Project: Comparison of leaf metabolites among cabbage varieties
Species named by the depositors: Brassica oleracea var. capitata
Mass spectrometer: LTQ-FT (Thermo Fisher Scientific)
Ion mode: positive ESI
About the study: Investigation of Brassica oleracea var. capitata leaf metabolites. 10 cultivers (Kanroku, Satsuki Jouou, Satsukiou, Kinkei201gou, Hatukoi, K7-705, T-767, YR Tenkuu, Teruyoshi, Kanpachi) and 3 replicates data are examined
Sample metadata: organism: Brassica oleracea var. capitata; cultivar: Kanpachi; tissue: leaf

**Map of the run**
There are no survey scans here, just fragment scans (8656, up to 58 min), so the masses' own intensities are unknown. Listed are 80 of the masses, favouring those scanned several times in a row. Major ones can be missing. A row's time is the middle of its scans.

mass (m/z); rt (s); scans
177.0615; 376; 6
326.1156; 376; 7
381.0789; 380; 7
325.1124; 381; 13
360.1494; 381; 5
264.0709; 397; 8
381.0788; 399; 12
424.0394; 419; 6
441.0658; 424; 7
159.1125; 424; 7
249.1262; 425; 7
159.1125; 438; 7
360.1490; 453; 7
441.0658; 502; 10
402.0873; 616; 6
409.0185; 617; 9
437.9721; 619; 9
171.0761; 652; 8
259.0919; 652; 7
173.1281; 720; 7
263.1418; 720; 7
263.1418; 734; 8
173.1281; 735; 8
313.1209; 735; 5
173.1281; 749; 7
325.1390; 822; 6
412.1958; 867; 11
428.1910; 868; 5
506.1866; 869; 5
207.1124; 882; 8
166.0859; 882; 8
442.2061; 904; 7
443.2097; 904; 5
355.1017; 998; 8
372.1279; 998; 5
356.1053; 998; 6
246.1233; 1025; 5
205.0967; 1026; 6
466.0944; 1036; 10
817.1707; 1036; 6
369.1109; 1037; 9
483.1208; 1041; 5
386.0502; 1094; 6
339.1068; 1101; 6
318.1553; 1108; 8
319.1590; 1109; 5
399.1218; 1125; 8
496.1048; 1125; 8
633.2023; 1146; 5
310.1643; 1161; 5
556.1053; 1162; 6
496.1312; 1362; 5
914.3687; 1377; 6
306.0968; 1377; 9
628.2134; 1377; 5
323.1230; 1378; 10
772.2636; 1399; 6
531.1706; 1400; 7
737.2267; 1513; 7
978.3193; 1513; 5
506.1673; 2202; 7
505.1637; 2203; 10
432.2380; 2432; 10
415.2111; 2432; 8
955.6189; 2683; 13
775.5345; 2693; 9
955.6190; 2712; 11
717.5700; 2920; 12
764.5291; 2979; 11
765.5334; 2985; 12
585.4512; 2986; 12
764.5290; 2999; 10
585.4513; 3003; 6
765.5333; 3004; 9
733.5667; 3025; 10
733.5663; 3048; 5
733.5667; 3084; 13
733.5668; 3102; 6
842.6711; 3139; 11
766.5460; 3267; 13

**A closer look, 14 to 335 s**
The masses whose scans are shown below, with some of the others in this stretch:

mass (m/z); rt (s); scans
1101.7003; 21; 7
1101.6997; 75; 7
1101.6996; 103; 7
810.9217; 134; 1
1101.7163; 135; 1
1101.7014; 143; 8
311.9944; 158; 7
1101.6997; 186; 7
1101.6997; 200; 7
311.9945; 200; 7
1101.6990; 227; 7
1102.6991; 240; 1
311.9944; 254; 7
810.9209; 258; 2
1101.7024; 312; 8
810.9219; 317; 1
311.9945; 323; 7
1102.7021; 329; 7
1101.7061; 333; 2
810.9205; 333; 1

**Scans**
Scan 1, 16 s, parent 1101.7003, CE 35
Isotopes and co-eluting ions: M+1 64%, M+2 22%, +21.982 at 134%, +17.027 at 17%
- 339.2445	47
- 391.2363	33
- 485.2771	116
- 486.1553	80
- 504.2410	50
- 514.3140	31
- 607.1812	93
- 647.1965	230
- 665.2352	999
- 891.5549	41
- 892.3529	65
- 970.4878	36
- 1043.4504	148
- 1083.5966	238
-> [M+H]+ of C60H92N8O11; a weak lead is Aureobasidin A, CCC(C)C1NC(=O)C2CCCN2C(=O)C(Cc2ccccc2)N(C)C(=O)C(Cc2ccccc2)NC(=O)C(C(C)C)N(C)C(=O)C(C(C)CC)OC(=O)C(C(C)(C)O)N(C)C(=O)C(CC(C)C)NC(=O)C(C(C)C)N(C)C1=O or something close to it. A better scan would help confirm this.
Peak assignments:
665.2352 C30H33N8O10+
647.1965 C32H31N4O11+
607.1812 C28H27N6O10+

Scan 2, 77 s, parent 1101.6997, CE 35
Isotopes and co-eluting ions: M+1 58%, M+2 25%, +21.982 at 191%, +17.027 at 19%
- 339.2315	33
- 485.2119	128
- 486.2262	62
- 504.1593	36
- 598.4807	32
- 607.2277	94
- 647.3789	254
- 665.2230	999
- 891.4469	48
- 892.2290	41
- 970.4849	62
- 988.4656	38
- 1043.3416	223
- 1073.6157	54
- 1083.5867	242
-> [M+H]+ of C60H92N8O11; a weak lead is Aureobasidin A, CCC(C)C1NC(=O)C2CCCN2C(=O)C(Cc2ccccc2)N(C)C(=O)C(Cc2ccccc2)NC(=O)C(C(C)C)N(C)C(=O)C(C(C)CC)OC(=O)C(C(C)(C)O)N(C)C(=O)C(CC(C)C)NC(=O)C(C(C)C)N(C)C1=O or something close to it. A better scan would help confirm this.
Peak assignments:
665.2230 C31H33N6O11+

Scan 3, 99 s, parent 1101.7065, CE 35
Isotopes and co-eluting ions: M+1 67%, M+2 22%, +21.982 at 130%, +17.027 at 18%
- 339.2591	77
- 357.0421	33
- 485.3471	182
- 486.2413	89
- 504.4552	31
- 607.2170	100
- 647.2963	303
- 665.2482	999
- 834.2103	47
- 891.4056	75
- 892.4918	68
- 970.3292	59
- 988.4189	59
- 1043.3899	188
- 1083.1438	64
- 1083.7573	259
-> [M+H]+ of C60H92N8O11; a weak lead is Aureobasidin A, CCC(C)C1NC(=O)C2CCCN2C(=O)C(Cc2ccccc2)N(C)C(=O)C(Cc2ccccc2)NC(=O)C(C(C)C)N(C)C(=O)C(C(C)CC)OC(=O)C(C(C)(C)O)N(C)C(=O)C(CC(C)C)NC(=O)C(C(C)C)N(C)C1=O or something close to it. A better scan would help confirm this.
Peak assignments:
665.2482 C33H37N4O11+

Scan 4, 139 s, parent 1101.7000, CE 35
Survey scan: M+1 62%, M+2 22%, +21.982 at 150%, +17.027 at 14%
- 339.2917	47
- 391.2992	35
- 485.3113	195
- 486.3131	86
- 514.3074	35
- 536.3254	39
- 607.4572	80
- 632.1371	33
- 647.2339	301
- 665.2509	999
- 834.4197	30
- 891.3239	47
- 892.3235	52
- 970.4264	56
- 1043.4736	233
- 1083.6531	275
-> [M+H]+ of C60H92N8O11; a weak lead is Aureobasidin A, CCC(C)C1NC(=O)C2CCCN2C(=O)C(Cc2ccccc2)N(C)C(=O)C(Cc2ccccc2)NC(=O)C(C(C)C)N(C)C(=O)C(C(C)CC)OC(=O)C(C(C)(C)O)N(C)C(=O)C(CC(C)C)NC(=O)C(C(C)C)N(C)C1=O or something close to it. A better scan would help confirm this.
Peak assignments:
647.2339 C33H35N4O10+

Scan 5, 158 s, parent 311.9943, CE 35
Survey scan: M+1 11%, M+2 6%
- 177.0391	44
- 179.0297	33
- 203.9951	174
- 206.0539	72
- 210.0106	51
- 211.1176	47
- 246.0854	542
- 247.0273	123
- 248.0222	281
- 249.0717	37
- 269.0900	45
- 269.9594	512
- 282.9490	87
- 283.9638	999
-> Likely inorganic or metal-containing ion. A better scan would help confirm this.

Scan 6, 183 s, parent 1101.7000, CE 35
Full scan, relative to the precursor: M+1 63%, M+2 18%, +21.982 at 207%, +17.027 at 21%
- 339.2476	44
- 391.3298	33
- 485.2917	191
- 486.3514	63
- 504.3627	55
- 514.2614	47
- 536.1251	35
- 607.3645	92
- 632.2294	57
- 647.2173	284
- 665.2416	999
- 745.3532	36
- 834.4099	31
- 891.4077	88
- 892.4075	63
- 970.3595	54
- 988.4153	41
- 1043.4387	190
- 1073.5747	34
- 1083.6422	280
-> [M+H]+ of C60H92N8O11; a weak lead is Aureobasidin A, CCC(C)C1NC(=O)C2CCCN2C(=O)C(Cc2ccccc2)N(C)C(=O)C(Cc2ccccc2)NC(=O)C(C(C)C)N(C)C(=O)C(C(C)CC)OC(=O)C(C(C)(C)O)N(C)C(=O)C(CC(C)C)NC(=O)C(C(C)C)N(C)C1=O or something close to it. A better scan would help confirm this.
Peak assignments:
665.2416 C33H37N4O11+

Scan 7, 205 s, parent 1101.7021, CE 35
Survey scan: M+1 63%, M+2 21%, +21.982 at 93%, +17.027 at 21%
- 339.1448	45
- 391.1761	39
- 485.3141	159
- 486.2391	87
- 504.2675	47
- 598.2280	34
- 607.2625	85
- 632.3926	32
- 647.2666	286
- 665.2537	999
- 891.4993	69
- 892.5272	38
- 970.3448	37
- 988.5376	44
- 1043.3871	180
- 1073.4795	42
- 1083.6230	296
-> [M+H]+ of C60H92N8O11; a weak lead is Aureobasidin A, CCC(C)C1NC(=O)C2CCCN2C(=O)C(Cc2ccccc2)N(C)C(=O)C(Cc2ccccc2)NC(=O)C(C(C)C)N(C)C(=O)C(C(C)CC)OC(=O)C(C(C)(C)O)N(C)C(=O)C(CC(C)C)NC(=O)C(C(C)C)N(C)C1=O or something close to it. A better scan would help confirm this.
Peak assignments:
891.4993 C46H67N8O10+
665.2537 C32H37N6O10+

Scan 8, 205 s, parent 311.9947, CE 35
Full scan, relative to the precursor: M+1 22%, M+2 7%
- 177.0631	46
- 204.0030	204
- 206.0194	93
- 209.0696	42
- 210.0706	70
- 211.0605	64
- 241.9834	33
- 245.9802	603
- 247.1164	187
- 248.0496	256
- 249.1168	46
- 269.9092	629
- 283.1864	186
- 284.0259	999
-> Likely metal adduct ion. A better scan would help confirm this.

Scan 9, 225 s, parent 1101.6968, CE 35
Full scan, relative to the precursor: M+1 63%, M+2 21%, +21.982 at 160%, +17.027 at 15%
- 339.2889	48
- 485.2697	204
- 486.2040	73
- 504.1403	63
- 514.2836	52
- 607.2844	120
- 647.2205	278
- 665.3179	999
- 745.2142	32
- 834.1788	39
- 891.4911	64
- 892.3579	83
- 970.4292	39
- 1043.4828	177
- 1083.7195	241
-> [M+H]+ of C60H92N8O11; a weak lead is Aureobasidin A, CCC(C)C1NC(=O)C2CCCN2C(=O)C(Cc2ccccc2)N(C)C(=O)C(Cc2ccccc2)NC(=O)C(C(C)C)N(C)C(=O)C(C(C)CC)OC(=O)C(C(C)(C)O)N(C)C(=O)C(CC(C)C)NC(=O)C(C(C)C)N(C)C1=O or something close to it. A better scan would help confirm this.

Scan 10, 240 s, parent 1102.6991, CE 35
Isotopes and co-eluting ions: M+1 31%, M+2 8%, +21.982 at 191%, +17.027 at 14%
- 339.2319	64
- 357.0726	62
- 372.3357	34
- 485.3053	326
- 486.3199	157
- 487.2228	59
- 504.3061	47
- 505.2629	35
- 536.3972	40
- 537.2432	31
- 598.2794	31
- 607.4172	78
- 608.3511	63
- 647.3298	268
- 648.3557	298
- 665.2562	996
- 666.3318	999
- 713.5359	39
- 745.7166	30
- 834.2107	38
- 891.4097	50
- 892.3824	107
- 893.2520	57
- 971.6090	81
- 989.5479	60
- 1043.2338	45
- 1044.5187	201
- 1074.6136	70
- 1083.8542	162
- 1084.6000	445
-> [M+H]+ of C60H92N8O11; a weak lead is Aureobasidin A, CCC(C)C1NC(=O)C2CCCN2C(=O)C(Cc2ccccc2)N(C)C(=O)C(Cc2ccccc2)NC(=O)C(C(C)C)N(C)C(=O)C(C(C)CC)OC(=O)C(C(C)(C)O)N(C)C(=O)C(CC(C)C)NC(=O)C(C(C)C)N(C)C1=O or something close to it. The selected precursor is its M+1 isotope peak.

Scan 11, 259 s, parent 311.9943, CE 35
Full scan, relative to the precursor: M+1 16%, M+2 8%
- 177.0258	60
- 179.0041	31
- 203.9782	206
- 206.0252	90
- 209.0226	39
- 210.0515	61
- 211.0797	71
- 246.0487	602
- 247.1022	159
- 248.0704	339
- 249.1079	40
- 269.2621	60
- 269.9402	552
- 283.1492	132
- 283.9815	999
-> Likely metal adduct ion. A better scan would help confirm this.

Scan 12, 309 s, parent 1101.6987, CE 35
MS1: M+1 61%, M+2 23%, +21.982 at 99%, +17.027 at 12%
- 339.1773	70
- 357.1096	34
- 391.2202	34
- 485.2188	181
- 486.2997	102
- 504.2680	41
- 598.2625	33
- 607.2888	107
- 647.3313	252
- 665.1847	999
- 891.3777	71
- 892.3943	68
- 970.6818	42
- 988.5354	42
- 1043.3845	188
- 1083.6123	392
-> Ion formula probably C60H93N8O11+. A better scan would help confirm this. Much of the strong signal is not assigned to this ion.

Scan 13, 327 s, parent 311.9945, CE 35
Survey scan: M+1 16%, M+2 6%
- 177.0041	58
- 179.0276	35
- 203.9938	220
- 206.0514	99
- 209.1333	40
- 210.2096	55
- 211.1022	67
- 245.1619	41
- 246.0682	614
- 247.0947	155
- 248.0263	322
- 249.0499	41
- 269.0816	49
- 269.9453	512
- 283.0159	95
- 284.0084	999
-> Likely inorganic or metal-containing ion. A better scan would help confirm this.

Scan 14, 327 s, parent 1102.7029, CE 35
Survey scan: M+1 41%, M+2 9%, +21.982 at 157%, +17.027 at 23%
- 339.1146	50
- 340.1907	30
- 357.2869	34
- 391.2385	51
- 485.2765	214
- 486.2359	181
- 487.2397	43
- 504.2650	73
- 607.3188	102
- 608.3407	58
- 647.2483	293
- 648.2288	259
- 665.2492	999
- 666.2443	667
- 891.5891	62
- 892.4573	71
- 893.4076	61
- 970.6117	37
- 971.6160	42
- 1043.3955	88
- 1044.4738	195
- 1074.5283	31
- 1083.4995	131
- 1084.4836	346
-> [M+H]+ of C60H92N8O11; a weak lead is Aureobasidin A, CCC(C)C1NC(=O)C2CCCN2C(=O)C(Cc2ccccc2)N(C)C(=O)C(Cc2ccccc2)NC(=O)C(C(C)C)N(C)C(=O)C(C(C)CC)OC(=O)C(C(C)(C)O)N(C)C(=O)C(CC(C)C)NC(=O)C(C(C)C)N(C)C1=O or something close to it. The selected precursor is its M+1 isotope peak.

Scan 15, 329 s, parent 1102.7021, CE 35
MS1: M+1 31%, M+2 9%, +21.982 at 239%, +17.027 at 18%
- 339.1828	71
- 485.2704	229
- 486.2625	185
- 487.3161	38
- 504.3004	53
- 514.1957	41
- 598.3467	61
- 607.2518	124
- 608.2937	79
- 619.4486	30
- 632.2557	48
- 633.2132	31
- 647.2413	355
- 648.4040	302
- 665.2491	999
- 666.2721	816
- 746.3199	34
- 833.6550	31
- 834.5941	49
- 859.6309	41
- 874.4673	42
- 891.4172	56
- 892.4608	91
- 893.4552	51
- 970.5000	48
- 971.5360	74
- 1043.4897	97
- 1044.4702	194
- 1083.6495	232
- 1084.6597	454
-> [M+H]+ of C60H92N8O11; a weak lead is Aureobasidin A, CCC(C)C1NC(=O)C2CCCN2C(=O)C(Cc2ccccc2)N(C)C(=O)C(Cc2ccccc2)NC(=O)C(C(C)C)N(C)C(=O)C(C(C)CC)OC(=O)C(C(C)(C)O)N(C)C(=O)C(CC(C)C)NC(=O)C(C(C)C)N(C)C1=O or something close to it. The selected precursor is its M+1 isotope peak.

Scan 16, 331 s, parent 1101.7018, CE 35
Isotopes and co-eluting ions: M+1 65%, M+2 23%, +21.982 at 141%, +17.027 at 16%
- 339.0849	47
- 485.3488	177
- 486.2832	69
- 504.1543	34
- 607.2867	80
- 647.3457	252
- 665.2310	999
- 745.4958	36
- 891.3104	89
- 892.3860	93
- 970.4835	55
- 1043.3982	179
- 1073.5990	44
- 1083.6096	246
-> [M+H]+ of C60H92N8O11; a weak lead is Aureobasidin A, CCC(C)C1NC(=O)C2CCCN2C(=O)C(Cc2ccccc2)N(C)C(=O)C(Cc2ccccc2)NC(=O)C(C(C)C)N(C)C(=O)C(C(C)CC)OC(=O)C(C(C)(C)O)N(C)C(=O)C(CC(C)C)NC(=O)C(C(C)C)N(C)C1=O or something close to it. A better scan would help confirm this.
Peak assignments:
665.2310 C30H33N8O10+

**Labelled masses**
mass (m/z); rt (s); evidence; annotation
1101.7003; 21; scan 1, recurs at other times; tentatively Aureobasidin A or an isomer, C60H92N8O11 [M+H]+ (perhaps background, or a peak's tail)
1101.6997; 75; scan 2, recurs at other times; tentatively Aureobasidin A or an isomer, C60H92N8O11 [M+H]+ (perhaps background, or a peak's tail)
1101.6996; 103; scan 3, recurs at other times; tentatively Aureobasidin A or an isomer, C60H92N8O11 [M+H]+ (perhaps background, or a peak's tail)
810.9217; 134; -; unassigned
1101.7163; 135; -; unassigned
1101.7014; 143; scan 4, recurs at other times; tentatively Aureobasidin A or an isomer, C60H92N8O11 [M+H]+ (perhaps background, or a peak's tail)
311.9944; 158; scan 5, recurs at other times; probably an inorganic or metal-containing ion (perhaps background, or a peak's tail)
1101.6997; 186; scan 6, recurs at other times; tentatively Aureobasidin A or an isomer, C60H92N8O11 [M+H]+ (perhaps background, or a peak's tail)
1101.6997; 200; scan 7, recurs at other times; tentatively Aureobasidin A or an isomer, C60H92N8O11 [M+H]+ (perhaps background, or a peak's tail)
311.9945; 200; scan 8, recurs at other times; probably a metal adduct ion (perhaps background, or a peak's tail)
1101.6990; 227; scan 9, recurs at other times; tentatively Aureobasidin A or an isomer, C60H92N8O11 [M+H]+ (perhaps background, or a peak's tail)
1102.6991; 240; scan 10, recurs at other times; perhaps an isotope peak of C60H93N8O11+ (perhaps background, or a peak's tail)
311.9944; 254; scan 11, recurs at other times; probably a metal adduct ion (perhaps background, or a peak's tail)
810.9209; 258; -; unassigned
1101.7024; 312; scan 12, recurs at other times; tentatively C60H93N8O11+ (the spectrum may be mixed) (perhaps background, or a peak's tail)
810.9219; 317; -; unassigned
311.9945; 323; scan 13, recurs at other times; probably an inorganic or metal-containing ion (perhaps background, or a peak's tail)
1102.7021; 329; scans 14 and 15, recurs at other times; perhaps an isotope peak of C60H93N8O11+ (perhaps background, or a peak's tail)
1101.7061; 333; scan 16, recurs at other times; tentatively Aureobasidin A or an isomer, C60H92N8O11 [M+H]+ (perhaps background, or a peak's tail)
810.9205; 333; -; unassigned